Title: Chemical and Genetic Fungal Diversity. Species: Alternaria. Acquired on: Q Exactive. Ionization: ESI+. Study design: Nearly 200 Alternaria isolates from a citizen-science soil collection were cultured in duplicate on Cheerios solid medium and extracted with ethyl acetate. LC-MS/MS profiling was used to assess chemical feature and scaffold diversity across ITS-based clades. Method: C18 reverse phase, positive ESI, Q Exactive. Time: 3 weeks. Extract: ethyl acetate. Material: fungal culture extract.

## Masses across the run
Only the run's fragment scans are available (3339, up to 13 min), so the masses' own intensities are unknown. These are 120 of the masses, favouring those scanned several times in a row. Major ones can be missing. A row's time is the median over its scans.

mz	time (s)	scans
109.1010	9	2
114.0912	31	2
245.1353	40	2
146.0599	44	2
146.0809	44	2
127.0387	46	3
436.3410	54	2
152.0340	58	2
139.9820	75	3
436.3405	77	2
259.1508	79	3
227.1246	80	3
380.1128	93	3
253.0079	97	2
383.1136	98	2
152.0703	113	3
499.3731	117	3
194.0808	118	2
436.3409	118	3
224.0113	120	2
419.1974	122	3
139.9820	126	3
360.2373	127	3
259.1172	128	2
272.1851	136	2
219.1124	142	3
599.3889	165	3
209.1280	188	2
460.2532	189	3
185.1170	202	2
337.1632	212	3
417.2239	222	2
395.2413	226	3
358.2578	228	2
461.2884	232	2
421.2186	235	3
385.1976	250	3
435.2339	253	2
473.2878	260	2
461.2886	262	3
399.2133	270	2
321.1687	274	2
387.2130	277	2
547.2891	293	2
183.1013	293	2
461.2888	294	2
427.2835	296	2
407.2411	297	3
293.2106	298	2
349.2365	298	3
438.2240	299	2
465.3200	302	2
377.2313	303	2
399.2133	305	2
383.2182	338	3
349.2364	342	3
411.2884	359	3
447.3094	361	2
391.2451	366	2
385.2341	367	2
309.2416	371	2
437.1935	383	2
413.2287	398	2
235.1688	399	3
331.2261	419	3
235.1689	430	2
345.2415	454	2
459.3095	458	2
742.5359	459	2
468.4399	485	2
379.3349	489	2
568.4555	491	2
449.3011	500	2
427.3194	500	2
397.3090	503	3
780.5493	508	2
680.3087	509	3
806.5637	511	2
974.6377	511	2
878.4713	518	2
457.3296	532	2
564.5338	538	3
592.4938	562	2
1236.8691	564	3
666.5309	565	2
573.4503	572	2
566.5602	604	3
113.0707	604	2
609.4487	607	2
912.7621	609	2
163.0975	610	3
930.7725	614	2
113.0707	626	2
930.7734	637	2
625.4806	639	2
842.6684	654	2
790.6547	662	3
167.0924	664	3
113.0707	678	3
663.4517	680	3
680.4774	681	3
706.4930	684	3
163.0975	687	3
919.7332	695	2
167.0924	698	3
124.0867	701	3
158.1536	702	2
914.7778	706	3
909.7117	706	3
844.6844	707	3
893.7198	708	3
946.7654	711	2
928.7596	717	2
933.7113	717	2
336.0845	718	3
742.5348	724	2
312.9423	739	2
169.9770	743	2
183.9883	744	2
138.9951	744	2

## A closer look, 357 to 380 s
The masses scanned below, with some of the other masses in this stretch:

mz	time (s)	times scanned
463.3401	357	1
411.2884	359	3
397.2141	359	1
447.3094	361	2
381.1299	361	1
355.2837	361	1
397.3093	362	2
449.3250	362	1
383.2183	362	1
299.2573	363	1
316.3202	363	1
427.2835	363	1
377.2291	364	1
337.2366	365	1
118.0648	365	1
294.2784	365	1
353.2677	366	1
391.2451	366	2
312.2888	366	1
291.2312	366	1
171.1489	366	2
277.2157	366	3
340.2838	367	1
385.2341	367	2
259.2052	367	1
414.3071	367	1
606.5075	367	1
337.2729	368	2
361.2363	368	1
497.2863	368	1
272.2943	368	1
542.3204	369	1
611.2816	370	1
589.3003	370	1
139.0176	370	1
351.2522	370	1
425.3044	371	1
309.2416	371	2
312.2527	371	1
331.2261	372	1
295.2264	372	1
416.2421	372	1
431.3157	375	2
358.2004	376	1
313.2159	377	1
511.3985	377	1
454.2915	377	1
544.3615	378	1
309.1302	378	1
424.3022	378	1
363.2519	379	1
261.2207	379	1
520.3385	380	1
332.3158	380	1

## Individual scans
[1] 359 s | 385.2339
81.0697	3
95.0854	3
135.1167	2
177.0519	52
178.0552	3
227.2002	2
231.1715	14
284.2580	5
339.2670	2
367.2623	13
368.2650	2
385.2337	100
Ion C22H34NaO4+, likely [M+Na]+ of C22H34O4; structure open.
Peak formulas, by exact mass: 385.2337: C22H34NaO4+ precursor; 231.1715: C14H24NaO+; 227.2002: C14H27O2+; 177.0519: C8H10NaO3+; 135.1167: C10H15+; 95.0854: C7H11+; 81.0697: C6H9+

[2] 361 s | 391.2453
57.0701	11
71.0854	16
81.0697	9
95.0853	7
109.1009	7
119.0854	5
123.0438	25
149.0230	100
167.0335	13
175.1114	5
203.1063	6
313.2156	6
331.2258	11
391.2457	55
Ion C23H35O5+, likely [M+H]+ of C23H34O5; structure open.
Peak formulas, by exact mass: 391.2457: C23H35O5+ precursor; 331.2258: C21H31O3+; 313.2156: C21H29O2+; 203.1063: C13H15O2+; 175.1114: C12H15O+; 167.0335: C8H7O4+; 149.0230: C8H5O3+; 123.0438: C7H7O2+; 119.0854: C9H11+; 109.1009: C8H13+; 95.0853: C7H11+; 81.0697: C6H9+; 71.0854: C5H11+; 57.0701: C4H9+

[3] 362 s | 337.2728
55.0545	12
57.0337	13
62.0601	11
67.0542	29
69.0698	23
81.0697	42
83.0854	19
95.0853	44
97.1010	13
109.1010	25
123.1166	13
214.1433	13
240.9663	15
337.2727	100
A weak lead: MG 18:2, C21H38O4, [M+H-H2O]+.
Peak formulas, by exact mass: 337.2727: C21H37O3+ precursor; 123.1166: C9H15+; 109.1010: C8H13+; 97.1010: C7H13+; 95.0853: C7H11+; 83.0854: C6H11+; 81.0697: C6H9+; 69.0698: C5H9+; 67.0542: C5H7+; 57.0337: C3H5O+; 55.0545: C4H7+

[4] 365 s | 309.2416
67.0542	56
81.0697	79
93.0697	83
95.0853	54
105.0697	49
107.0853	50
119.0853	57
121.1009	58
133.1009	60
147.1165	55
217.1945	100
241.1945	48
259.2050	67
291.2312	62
Ion formula C19H33O3+; adduct and structure open.
Peak formulas, by exact mass: 291.2312: C19H31O2+; 259.2050: C18H27O+; 241.1945: C18H25+; 217.1945: C16H25+; 147.1165: C11H15+; 133.1009: C10H13+; 119.0853: C9H11+; 107.0853: C8H11+; 105.0697: C8H9+; 95.0853: C7H11+; 93.0697: C7H9+; 81.0697: C6H9+; 67.0542: C5H7+

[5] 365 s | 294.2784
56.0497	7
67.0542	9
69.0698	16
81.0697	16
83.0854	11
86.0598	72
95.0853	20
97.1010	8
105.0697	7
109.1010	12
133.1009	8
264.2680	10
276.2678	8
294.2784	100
Ion formula C19H36NO+; adduct and structure open.
Peak formulas, by exact mass: 294.2784: C19H36NO+ precursor; 276.2678: C19H34N+; 264.2680: C18H34N+; 133.1009: C10H13+; 109.1010: C8H13+; 105.0697: C8H9+; 97.1010: C7H13+; 95.0853: C7H11+; 86.0598: C4H8NO+; 83.0854: C6H11+; 81.0697: C6H9+; 69.0698: C5H9+; 67.0542: C5H7+; 56.0497: C3H6N+

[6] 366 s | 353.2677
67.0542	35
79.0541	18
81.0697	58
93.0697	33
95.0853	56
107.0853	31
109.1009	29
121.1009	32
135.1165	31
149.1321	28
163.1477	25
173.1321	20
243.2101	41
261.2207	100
[M+H]+ of MG 18:3, C21H36O4.
Peak formulas, by exact mass: 261.2207: C18H29O+; 243.2101: C18H27+; 173.1321: C13H17+; 163.1477: C12H19+; 149.1321: C11H17+; 135.1165: C10H15+; 109.1009: C8H13+; 107.0853: C8H11+; 95.0853: C7H11+; 93.0697: C7H9+; 81.0697: C6H9+; 79.0541: C6H7+; 67.0542: C5H7+

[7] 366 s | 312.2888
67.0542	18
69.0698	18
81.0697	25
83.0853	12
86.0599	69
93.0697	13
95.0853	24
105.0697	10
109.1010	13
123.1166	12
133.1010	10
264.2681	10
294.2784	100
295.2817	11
Ion formula C19H38NO2+; adduct and structure open.
Peak formulas, by exact mass: 294.2784: C19H36NO+; 264.2681: C18H34N+; 133.1010: C10H13+; 123.1166: C9H15+; 109.1010: C8H13+; 105.0697: C8H9+; 95.0853: C7H11+; 93.0697: C7H9+; 86.0599: C4H8NO+; 83.0853: C6H11+; 81.0697: C6H9+; 69.0698: C5H9+; 67.0542: C5H7+

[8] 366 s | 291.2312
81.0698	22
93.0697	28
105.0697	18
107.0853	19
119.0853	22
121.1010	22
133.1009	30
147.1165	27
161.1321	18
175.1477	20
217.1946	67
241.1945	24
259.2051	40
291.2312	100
Ion formula C19H31O2+; adduct and structure open.
Peak formulas, by exact mass: 291.2312: C19H31O2+ precursor; 259.2051: C18H27O+; 241.1945: C18H25+; 217.1946: C16H25+; 175.1477: C13H19+; 161.1321: C12H17+; 147.1165: C11H15+; 133.1009: C10H13+; 119.0853: C9H11+; 107.0853: C8H11+; 105.0697: C8H9+; 93.0697: C7H9+; 81.0698: C6H9+

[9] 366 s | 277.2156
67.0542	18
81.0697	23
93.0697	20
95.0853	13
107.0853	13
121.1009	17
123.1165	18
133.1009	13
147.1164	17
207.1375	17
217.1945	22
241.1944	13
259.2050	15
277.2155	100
Ion formula C18H29O2+; adduct and structure open. Likely class: Fatty Acyls.
Peak formulas, by exact mass: 277.2155: C18H29O2+ precursor; 259.2050: C18H27O+; 241.1944: C18H25+; 217.1945: C16H25+; 207.1375: C13H19O2+; 147.1164: C11H15+; 133.1009: C10H13+; 123.1165: C9H15+; 107.0853: C8H11+; 95.0853: C7H11+; 93.0697: C7H9+; 81.0697: C6H9+; 67.0542: C5H7+

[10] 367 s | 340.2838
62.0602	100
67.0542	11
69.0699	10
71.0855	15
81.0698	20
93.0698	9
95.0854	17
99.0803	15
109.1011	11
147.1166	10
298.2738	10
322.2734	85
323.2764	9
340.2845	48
Ion C20H38NO3+, likely [M+H]+ of C20H37NO3; structure open.
Peak formulas, by exact mass: 340.2845: C20H38NO3+ precursor; 322.2734: C20H36NO2+; 298.2738: C18H36NO2+; 147.1166: C11H15+; 109.1011: C8H13+; 99.0803: C6H11O+; 95.0854: C7H11+; 93.0698: C7H9+; 81.0698: C6H9+; 71.0855: C5H11+; 69.0699: C5H9+; 67.0542: C5H7+; 62.0602: C2H8NO+

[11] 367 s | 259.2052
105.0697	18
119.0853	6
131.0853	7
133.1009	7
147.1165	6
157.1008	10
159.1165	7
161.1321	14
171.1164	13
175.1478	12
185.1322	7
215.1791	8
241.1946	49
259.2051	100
Ion formula C18H27O+; adduct and structure open. Likely class: Fatty Acyls.
Peak formulas, by exact mass: 259.2051: C18H27O+ precursor; 241.1946: C18H25+; 215.1791: C16H23+; 185.1322: C14H17+; 175.1478: C13H19+; 171.1164: C13H15+; 161.1321: C12H17+; 159.1165: C12H15+; 157.1008: C12H13+; 147.1165: C11H15+; 133.1009: C10H13+; 131.0853: C10H11+; 119.0853: C9H11+; 105.0697: C8H9+

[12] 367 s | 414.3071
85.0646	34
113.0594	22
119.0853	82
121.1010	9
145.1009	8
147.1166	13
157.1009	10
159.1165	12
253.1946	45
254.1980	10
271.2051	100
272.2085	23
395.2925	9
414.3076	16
By mass alone: 159.1165 C12H15+, 157.1009 C12H13+, 147.1166 C11H15+, 145.1009 C11H13+, 119.0853 C9H11+, 113.0594 C6H9O2+, 85.0646 C5H9O+.

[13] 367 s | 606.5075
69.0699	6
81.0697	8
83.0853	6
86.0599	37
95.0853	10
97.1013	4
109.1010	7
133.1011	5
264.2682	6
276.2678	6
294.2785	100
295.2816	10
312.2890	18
Candidate ion formulas, none certain: C37H68NO5+ 0.85. If C37H68NO5+: peaks explained: 312.2890 C19H38NO2+, 294.2785 C19H36NO+, 276.2678 C19H34N+, 264.2682 C18H34N+, 133.1011 C10H13+, 109.1010 C8H13+, 97.1013 C7H13+, 95.0853 C7H11+, 83.0853 C6H11+, 81.0697 C6H9+, 69.0699 C5H9+.

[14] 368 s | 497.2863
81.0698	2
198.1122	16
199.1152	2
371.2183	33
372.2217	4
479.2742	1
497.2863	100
Ion C28H42NaO6+, likely [M+Na]+ of C28H42O6; structure open.
Peak formulas, by exact mass: 497.2863: C28H42NaO6+ precursor; 371.2183: C21H32NaO4+; 81.0698: C6H9+

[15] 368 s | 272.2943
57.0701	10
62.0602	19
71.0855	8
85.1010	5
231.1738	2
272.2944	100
Ion C17H38NO+, likely [M+H]+ of C17H37NO; structure open.
Candidates for C17H37NO [M+H]+, with the chance of each: CCCCCCCCCCCCCC(C)NCCO (in silico), p=0.12; 2-pentadecoxyethanamine, CCCCCCCCCCCCCCCOCCN, p=0.10; none of these, p=0.78
Peak formulas, by exact mass: 272.2944: C17H38NO+ precursor; 85.1010: C6H13+; 71.0855: C5H11+; 62.0602: C2H8NO+; 57.0701: C4H9+

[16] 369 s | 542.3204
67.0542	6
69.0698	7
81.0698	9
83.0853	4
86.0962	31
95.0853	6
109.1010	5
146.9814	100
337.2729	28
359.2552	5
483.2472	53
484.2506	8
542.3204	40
Ion C26H50NNaO7P+, likely [M+Na]+ of C26H50NO7P; structure open.
Peak formulas, by exact mass: 542.3204: C26H50NNaO7P+ precursor; 483.2472: C23H41NaO7P+; 359.2552: C21H36NaO3+; 337.2729: C21H37O3+; 146.9814: C2H5NaO4P+; 109.1010: C8H13+; 95.0853: C7H11+; 86.0962: C5H12N+; 83.0853: C6H11+; 81.0698: C6H9+; 69.0698: C5H9+; 67.0542: C5H7+

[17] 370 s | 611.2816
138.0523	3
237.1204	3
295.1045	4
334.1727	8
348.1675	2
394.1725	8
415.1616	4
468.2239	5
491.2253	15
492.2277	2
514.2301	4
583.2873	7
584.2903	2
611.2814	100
Ion formula probably C33H40N4NaO6+.
Candidates for C33H40N4O6 [M+Na]+, with the chance of each: CC(C)C1NC(=O)C2CCCN2C(=O)C(Cc2ccccc2)NC(=O)C(Cc2ccccc2)OC(=O)C2CCCN2C1=O (in silico), p=0.13; none of these, p=0.87
Peak formulas, by exact mass: 611.2814: C33H40N4NaO6+ precursor; 583.2873: C32H40N4NaO5+; 514.2301: C28H33N3NaO5+; 491.2253: C25H32N4NaO5+; 468.2239: C27H31N3NaO3+; 394.1725: C20H25N3NaO4+; 348.1675: C19H23N3NaO2+; 334.1727: C15H25N3NaO4+; 295.1045: C15H16N2NaO3+; 237.1204: C10H18N2NaO3+; 138.0523: C5H9NNaO2+

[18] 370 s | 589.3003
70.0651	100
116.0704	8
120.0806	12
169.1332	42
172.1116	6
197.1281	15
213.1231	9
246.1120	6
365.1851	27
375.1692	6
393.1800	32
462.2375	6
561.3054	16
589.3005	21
Ion C33H41N4O6+, likely [M+H]+ of C33H40N4O6; structure open. Likely class: Peptidomimetics.
Candidates for C33H40N4O6 [M+H]+, with the chance of each: CC(C)C1NC(=O)C2CCCN2C(=O)C(Cc2ccccc2)NC(=O)C(Cc2ccccc2)OC(=O)C2CCCN2C1=O (in silico), p=0.21; none of these, p=0.79
Peak formulas, by exact mass: 589.3005: C33H41N4O6+ precursor; 561.3054: C32H41N4O5+; 462.2375: C27H32N3O4+; 393.1800: C23H25N2O4+; 375.1692: C23H23N2O3+; 365.1851: C22H25N2O3+; 246.1120: C14H16NO3+; 213.1231: C10H17N2O3+; 197.1281: C10H17N2O2+; 172.1116: C12H14N+; 169.1332: C9H17N2O+; 120.0806: C8H10N+; 116.0704: C5H10NO2+; 70.0651: C4H8N+

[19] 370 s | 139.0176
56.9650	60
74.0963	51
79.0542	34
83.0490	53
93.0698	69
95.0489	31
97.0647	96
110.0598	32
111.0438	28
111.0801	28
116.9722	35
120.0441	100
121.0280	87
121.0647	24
Probably not a sample metabolite as such: calcium adduct ion, CaC4H7N2O+. A better scan would help confirm this.

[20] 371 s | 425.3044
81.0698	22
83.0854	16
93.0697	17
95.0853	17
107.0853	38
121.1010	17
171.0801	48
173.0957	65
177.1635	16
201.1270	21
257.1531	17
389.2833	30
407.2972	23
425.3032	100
Ion formula probably C28H41O3+.
Peak formulas, by exact mass: 425.3032: C28H41O3+ precursor; 389.2833: C28H37O+; 257.1531: C17H21O2+; 201.1270: C14H17O+; 177.1635: C13H21+; 173.0957: C12H13O+; 171.0801: C12H11O+; 107.0853: C8H11+; 95.0853: C7H11+; 93.0697: C7H9+; 83.0854: C6H11+; 81.0698: C6H9+

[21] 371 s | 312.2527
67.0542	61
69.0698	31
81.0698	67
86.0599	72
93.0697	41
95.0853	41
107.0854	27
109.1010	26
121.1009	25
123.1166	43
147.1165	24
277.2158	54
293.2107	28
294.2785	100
Ion formula C18H34NO3+; adduct and structure open.
Peak formulas, by exact mass: 277.2158: C18H29O2+; 147.1165: C11H15+; 123.1166: C9H15+; 109.1010: C8H13+; 107.0854: C8H11+; 95.0853: C7H11+; 93.0697: C7H9+; 81.0698: C6H9+; 69.0698: C5H9+; 67.0542: C5H7+

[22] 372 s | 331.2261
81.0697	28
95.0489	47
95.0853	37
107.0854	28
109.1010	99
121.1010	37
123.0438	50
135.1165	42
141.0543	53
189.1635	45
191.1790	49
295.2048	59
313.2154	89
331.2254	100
Ion formula C21H31O3+; adduct and structure open.
Peak formulas, by exact mass: 331.2254: C21H31O3+ precursor; 313.2154: C21H29O2+; 295.2048: C21H27O+; 191.1790: C14H23+; 189.1635: C14H21+; 141.0543: C7H9O3+; 135.1165: C10H15+; 123.0438: C7H7O2+; 109.1010: C8H13+; 107.0854: C8H11+; 95.0853: C7H11+; 95.0489: C6H7O+; 81.0697: C6H9+

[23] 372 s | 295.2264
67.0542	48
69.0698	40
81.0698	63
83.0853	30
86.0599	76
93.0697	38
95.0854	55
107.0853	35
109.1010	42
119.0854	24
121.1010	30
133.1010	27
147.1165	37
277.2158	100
Ion formula C18H31O3+; adduct and structure open.
Peak formulas, by exact mass: 277.2158: C18H29O2+; 147.1165: C11H15+; 133.1010: C10H13+; 119.0854: C9H11+; 109.1010: C8H13+; 107.0853: C8H11+; 95.0854: C7H11+; 93.0697: C7H9+; 83.0853: C6H11+; 81.0698: C6H9+; 69.0698: C5H9+; 67.0542: C5H7+

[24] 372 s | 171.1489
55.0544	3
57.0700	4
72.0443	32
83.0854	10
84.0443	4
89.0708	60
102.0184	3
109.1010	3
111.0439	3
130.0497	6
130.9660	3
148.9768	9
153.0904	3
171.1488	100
Tentatively 3-Cyclohexyl-1,1-dimethylurea, CN(C)C(=O)NC1CCCCC1 (C9H18N2O, [M+H]+).
Candidates for C9H18N2O [M+H]+, with the chance of each: 3-Cyclohexyl-1,1-dimethylurea, CN(C)C(=O)NC1CCCCC1, p=0.62; none of these, p=0.38
Peak formulas, by exact mass: 171.1488: C9H19N2O+ precursor; 109.1010: C8H13+; 89.0708: C3H9N2O+; 84.0443: C4H6NO+; 83.0854: C6H11+; 72.0443: C3H6NO+; 57.0700: C4H9+; 55.0544: C4H7+

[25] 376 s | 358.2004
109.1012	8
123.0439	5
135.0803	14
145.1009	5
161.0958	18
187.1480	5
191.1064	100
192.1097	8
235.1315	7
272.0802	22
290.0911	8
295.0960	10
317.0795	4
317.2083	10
[M+NH4]+ of C21H24O4: Bisphenol A diglycidyl ether, CC(C)(c1ccc(OCC2CO2)cc1)c1ccc(OCC2CO2)cc1, or an isomer much like it.
Candidates for C21H24O4 [M+NH4]+, with the chance of each: Bisphenol A diglycidyl ether, CC(C)(c1ccc(OCC2CO2)cc1)c1ccc(OCC2CO2)cc1, p=0.48; CC(C)(c1ccc(O)c(CC2CO2)c1)c1ccc(O)c(CC2CO2)c1, p=0.07; CC(C)(c1ccc(OCC2CO2)cc1)c1ccc(OC2COC2)cc1, p=0.03; none of these, p=0.42
Peak formulas, by exact mass: 235.1315: C14H19O3+; 191.1064: C12H15O2+; 187.1480: C14H19+; 161.0958: C11H13O+; 145.1009: C11H13+; 135.0803: C9H11O+; 123.0439: C7H7O2+; 109.1012: C8H13+

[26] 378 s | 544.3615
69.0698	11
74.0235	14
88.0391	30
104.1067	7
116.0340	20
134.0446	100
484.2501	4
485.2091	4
Ion formula probably C32H50NO6+. This ion alone may not settle the call.
Peak formulas, by exact mass: 134.0446: C4H8NO4+; 116.0340: C4H6NO3+; 104.1067: C5H14NO+; 88.0391: C3H6NO2+; 74.0235: C2H4NO2+; 69.0698: C5H9+

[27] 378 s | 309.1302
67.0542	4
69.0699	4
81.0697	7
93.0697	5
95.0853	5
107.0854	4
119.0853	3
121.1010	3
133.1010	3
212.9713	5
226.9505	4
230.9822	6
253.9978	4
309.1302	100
Ion formula probably C14H22NaO6+. A better scan would help confirm this.
Peak formulas, by exact mass: 309.1302: C14H22NaO6+ precursor; 133.1010: C10H13+; 119.0853: C9H11+; 107.0854: C8H11+; 95.0853: C7H11+; 93.0697: C7H9+; 81.0697: C6H9+; 69.0699: C5H9+; 67.0542: C5H7+

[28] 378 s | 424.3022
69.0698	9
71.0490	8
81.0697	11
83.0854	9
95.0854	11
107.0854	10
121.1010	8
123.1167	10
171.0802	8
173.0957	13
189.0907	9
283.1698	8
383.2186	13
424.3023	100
Ion C22H43NNaO5+, likely [M+Na]+ of C22H43NO5; structure open. This ion alone may not settle the call.
Peak formulas, by exact mass: 424.3023: C22H43NNaO5+ precursor; 189.0907: C12H13O2+; 173.0957: C12H13O+; 171.0802: C12H11O+; 123.1167: C9H15+; 107.0854: C8H11+; 95.0854: C7H11+; 83.0854: C6H11+; 81.0697: C6H9+; 71.0490: C4H7O+; 69.0698: C5H9+

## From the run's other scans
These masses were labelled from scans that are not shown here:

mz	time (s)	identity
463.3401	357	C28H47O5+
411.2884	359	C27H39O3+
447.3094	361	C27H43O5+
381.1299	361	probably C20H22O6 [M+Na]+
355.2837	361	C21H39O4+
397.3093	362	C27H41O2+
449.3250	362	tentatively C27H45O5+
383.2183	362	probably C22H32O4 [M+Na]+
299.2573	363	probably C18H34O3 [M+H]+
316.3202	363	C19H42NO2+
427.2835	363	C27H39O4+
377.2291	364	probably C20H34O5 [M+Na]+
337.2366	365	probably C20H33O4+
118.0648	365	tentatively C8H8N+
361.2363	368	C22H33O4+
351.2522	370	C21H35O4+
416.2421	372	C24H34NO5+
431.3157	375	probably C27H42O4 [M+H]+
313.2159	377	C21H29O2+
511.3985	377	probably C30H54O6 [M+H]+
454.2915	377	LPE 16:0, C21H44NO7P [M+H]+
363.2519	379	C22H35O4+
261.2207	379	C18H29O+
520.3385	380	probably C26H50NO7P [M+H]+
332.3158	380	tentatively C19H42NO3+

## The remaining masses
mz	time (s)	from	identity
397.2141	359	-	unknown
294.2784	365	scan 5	C19H36NO+
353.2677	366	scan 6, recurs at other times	MG 18:3, C21H36O4 [M+H]+ (perhaps background, or a peak's tail)
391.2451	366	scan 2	probably C23H34O5 [M+H]+
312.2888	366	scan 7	C19H38NO2+
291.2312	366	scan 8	C19H31O2+
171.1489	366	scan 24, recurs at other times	tentatively 3-Cyclohexyl-1,1-dimethylurea, C9H18N2O [M+H]+ (perhaps background, or a peak's tail)
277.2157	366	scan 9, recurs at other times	C18H29O2+ (perhaps background, or a peak's tail)
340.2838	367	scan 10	probably C20H37NO3 [M+H]+
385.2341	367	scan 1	probably C22H34O4 [M+Na]+
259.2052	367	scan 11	C18H27O+
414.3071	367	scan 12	unknown
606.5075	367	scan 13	unknown
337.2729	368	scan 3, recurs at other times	tentatively MG 18:2, C21H38O4 [M+H-H2O]+ (perhaps background, or a peak's tail)
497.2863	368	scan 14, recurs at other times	probably C28H42O6 [M+Na]+ (perhaps background, or a peak's tail)
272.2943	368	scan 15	probably C17H37NO [M+H]+
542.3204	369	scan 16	probably C26H50NO7P [M+Na]+
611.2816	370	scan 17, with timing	probably [M+Na]+ of the molecule that gives 589.3003 (C33H40N4O6)
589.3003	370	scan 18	probably C33H40N4O6 [M+H]+
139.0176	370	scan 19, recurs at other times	probably a calcium adduct ion (perhaps background, or a peak's tail)
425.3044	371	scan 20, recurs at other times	tentatively C28H41O3+ (perhaps background, or a peak's tail)
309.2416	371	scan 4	C19H33O3+
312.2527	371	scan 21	C18H34NO3+
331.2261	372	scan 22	C21H31O3+
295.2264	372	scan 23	C18H31O3+
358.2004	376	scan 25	Bisphenol A diglycidyl ether or an isomer, C21H24O4 [M+NH4]+, usually a lab contaminant
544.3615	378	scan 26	tentatively C32H50NO6+
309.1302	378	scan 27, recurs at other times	tentatively C14H22NaO6+ (perhaps background, or a peak's tail)
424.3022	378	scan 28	probably C22H43NO5 [M+Na]+

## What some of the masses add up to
- At 370 s, 2 masses probably come from one molecule, C33H40N4O6: 589.3003 [M+H]+ and 611.2816 [M+Na]+.